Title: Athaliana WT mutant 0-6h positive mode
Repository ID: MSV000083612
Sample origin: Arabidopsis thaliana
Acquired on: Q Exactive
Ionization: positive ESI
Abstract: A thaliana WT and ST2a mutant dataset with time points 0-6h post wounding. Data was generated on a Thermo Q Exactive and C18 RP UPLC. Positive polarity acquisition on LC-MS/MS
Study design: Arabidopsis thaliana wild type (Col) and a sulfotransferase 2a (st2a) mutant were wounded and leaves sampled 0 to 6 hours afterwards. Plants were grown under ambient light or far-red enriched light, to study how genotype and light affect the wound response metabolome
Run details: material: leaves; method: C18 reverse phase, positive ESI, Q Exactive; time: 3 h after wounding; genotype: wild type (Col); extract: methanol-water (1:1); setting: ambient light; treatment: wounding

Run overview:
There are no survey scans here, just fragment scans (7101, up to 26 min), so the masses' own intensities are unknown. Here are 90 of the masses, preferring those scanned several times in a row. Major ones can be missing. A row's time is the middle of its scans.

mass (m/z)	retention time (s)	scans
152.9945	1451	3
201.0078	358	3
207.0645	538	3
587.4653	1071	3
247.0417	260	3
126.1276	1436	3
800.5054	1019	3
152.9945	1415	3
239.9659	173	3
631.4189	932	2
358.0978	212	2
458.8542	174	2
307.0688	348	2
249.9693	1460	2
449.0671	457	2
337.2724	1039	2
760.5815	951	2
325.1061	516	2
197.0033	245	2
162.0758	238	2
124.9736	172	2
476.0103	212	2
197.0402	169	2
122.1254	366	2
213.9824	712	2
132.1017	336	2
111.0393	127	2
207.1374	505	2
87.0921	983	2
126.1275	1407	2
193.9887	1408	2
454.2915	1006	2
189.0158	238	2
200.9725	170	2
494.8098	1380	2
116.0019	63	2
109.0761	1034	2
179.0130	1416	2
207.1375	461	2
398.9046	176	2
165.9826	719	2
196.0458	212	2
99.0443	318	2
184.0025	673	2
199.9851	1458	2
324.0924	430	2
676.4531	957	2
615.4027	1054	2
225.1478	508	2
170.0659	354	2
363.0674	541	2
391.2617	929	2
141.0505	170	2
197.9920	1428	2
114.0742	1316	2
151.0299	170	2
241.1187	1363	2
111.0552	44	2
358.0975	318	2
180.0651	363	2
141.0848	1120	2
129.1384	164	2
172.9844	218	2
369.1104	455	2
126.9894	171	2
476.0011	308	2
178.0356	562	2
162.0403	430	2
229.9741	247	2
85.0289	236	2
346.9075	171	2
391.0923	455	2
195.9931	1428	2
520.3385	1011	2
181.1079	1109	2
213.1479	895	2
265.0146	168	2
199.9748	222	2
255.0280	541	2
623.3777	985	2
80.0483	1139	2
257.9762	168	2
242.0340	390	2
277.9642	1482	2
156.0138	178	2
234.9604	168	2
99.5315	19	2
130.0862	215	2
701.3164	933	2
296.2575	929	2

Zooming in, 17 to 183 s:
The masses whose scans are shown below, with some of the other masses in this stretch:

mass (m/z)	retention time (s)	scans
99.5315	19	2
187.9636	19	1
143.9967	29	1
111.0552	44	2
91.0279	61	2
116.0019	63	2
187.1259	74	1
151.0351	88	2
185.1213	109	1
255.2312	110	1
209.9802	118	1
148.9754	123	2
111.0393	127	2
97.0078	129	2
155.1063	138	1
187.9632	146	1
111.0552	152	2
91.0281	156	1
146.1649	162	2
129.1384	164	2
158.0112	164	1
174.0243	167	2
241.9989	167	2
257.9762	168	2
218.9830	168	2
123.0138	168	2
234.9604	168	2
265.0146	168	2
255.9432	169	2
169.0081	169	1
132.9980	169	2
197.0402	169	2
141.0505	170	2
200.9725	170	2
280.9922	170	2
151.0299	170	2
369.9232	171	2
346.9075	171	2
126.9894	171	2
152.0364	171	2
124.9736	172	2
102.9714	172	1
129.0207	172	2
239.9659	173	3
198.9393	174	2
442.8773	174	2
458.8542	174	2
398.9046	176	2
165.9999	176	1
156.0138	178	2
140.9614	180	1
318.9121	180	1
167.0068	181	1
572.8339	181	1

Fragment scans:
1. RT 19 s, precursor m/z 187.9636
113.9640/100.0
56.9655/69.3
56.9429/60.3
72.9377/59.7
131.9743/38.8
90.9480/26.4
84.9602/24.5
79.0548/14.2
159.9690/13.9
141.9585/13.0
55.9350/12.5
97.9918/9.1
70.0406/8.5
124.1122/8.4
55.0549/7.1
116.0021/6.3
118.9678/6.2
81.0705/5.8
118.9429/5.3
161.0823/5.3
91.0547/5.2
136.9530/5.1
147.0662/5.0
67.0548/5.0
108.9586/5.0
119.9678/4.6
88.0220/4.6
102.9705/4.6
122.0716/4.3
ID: Likely inorganic or metal-containing ion.

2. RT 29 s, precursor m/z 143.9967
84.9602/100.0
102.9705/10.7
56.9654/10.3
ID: Likely inorganic or metal-containing ion.

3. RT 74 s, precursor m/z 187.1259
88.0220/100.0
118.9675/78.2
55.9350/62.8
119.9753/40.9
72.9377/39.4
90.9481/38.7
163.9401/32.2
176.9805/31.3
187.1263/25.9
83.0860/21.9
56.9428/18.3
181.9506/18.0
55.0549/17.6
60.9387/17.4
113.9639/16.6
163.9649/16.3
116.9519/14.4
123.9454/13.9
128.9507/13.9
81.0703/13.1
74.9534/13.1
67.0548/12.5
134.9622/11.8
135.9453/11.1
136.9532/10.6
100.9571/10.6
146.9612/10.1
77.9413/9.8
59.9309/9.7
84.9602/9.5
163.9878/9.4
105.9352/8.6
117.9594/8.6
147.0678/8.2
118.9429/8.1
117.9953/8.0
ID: Ion formula probably C9H19N2S+. Some main peaks are unassigned, so the spectrum may be mixed.

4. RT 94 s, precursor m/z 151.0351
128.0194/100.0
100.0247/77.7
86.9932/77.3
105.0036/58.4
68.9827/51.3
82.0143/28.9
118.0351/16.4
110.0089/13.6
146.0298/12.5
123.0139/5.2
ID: Reads as magnesium adduct ion (MgC5H7N2O2+).

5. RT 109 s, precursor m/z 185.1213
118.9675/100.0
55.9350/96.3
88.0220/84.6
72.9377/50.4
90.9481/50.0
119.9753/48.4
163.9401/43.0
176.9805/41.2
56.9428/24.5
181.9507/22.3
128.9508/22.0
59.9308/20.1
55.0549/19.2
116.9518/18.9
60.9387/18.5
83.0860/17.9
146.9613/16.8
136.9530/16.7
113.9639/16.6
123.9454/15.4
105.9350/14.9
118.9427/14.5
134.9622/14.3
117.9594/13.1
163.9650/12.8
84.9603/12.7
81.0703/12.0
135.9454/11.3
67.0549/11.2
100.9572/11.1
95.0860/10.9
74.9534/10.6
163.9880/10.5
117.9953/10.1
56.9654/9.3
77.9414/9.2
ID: No confident formula. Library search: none.

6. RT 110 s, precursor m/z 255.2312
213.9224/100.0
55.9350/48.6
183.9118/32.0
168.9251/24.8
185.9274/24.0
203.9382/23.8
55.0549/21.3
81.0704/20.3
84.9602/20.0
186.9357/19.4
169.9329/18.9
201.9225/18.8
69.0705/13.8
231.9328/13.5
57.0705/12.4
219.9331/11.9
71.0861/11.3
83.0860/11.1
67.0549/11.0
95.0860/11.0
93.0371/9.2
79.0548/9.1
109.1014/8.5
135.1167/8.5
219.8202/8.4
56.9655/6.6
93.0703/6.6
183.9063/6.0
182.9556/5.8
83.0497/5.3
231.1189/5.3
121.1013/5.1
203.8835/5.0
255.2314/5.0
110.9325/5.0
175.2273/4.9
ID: Ion formula probably C16H31O2+. Some main peaks are unassigned, so the spectrum may be mixed.

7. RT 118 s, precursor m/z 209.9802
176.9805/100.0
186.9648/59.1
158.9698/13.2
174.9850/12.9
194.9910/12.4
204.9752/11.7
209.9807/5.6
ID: Likely inorganic or metal-containing ion.

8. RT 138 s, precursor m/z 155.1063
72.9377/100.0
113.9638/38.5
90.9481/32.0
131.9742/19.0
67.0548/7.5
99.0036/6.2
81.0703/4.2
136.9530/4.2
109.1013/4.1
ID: C9H15O2+; most likely C9H14O2 as [M+H]+. No structure assigned. Some main peaks are unassigned, so the spectrum may be mixed.

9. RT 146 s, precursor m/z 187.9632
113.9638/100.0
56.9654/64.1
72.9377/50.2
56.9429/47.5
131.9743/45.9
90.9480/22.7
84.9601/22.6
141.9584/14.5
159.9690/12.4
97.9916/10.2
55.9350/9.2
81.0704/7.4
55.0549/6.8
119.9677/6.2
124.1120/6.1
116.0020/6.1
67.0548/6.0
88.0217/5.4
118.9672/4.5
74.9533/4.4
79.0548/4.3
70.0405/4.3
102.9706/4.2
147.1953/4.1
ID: Likely inorganic or metal-containing ion.

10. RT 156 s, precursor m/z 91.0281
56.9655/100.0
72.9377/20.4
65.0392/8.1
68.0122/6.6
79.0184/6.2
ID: No confident formula. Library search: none.

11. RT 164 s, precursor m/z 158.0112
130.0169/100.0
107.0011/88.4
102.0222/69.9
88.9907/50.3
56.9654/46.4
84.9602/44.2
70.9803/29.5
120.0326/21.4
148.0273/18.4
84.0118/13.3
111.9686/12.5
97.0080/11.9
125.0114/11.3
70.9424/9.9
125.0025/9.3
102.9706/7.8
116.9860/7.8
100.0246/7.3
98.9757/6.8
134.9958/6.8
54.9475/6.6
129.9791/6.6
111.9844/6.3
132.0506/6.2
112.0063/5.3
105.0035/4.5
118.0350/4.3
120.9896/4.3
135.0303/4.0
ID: Losses from the precursor: CO to 130.0169, C2H2O3 to 84.0118. No confident formula. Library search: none.

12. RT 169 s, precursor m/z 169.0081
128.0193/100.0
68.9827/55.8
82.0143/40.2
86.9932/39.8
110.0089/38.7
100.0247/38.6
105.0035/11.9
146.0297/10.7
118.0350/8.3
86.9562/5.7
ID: Ion formula probably C6H10KOS+. This ion alone may not settle the call. Some main peaks are unassigned, so the spectrum may be mixed.

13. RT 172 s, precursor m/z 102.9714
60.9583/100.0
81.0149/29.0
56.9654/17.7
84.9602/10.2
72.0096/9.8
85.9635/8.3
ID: Losses from the precursor: H2O to 84.9602, CH2O2 to 56.9654. No confident formula. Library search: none.

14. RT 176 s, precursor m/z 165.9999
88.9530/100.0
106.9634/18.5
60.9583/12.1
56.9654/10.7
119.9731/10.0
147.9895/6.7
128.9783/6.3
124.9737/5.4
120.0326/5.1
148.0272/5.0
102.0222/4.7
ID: Likely inorganic or metal-containing ion.

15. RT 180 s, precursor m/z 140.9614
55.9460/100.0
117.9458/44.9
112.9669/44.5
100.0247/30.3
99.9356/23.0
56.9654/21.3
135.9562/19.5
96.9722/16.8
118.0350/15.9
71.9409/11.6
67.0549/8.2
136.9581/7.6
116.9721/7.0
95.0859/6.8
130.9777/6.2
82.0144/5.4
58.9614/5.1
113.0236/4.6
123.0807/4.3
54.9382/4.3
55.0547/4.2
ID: Losses from the precursor: CO to 112.9669, CO2 to 96.9722. No confident formula. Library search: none.

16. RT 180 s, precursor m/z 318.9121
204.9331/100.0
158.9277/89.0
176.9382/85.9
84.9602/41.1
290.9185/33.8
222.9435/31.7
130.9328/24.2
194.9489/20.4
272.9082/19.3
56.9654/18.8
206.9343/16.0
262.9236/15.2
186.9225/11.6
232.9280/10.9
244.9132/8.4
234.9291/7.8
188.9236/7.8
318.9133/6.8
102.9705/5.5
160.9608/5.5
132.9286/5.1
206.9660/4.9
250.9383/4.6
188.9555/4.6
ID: Likely inorganic or metal-containing ion.

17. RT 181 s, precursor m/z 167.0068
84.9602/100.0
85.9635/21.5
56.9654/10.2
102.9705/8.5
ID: Likely inorganic or metal-containing ion.

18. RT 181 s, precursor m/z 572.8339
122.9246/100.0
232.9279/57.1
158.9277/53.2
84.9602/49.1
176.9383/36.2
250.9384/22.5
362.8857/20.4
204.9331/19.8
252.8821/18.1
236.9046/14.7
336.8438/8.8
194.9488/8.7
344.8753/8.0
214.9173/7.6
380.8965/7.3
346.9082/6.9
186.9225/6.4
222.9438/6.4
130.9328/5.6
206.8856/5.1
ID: Likely inorganic or metal-containing ion.

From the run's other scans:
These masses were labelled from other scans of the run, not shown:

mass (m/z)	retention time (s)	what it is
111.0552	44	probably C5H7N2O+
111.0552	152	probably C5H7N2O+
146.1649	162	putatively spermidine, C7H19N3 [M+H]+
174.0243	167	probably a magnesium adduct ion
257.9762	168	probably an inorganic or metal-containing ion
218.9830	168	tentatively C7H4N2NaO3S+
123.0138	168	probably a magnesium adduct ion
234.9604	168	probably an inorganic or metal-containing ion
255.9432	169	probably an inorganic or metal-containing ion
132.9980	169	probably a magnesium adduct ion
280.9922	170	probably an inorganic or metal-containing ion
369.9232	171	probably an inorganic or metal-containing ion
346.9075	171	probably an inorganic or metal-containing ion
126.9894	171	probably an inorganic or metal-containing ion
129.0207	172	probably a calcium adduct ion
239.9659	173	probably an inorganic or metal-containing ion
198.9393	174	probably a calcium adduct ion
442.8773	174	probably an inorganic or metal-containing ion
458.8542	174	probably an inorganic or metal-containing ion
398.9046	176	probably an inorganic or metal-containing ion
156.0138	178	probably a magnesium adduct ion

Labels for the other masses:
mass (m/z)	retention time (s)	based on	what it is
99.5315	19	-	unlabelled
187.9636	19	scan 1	probably an inorganic or metal-containing ion
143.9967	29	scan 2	probably an inorganic or metal-containing ion
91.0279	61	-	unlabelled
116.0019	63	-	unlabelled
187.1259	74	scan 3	tentatively C9H19N2S+ (the spectrum may be mixed)
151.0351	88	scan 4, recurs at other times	probably a magnesium adduct ion (perhaps background, or a peak's tail)
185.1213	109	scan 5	unlabelled
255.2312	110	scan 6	tentatively C16H31O2+ (the spectrum may be mixed)
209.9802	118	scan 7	probably an inorganic or metal-containing ion
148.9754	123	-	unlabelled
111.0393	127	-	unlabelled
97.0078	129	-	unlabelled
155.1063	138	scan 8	probably C9H14O2 [M+H]+ (the spectrum may be mixed)
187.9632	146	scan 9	probably an inorganic or metal-containing ion
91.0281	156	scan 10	unlabelled
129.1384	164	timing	probably [M+H-NH3]+ of the molecule that gives 146.1649 (putatively spermidine)
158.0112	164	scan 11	unlabelled
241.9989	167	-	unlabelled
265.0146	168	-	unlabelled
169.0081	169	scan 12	tentatively C6H10KOS+ (the spectrum may be mixed)
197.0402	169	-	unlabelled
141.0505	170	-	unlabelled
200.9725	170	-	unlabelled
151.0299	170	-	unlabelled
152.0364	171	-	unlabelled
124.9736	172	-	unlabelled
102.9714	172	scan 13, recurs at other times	unlabelled (perhaps background, or a peak's tail)
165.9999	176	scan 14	probably an inorganic or metal-containing ion
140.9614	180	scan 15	unlabelled
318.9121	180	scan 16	probably an inorganic or metal-containing ion
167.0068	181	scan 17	probably an inorganic or metal-containing ion
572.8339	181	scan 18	probably an inorganic or metal-containing ion

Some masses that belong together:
- At 162 s, 2 masses probably come from one molecule, putatively spermidine (C7H19N3): 146.1649 [M+H]+ and 129.1384 [M+H-NH3]+.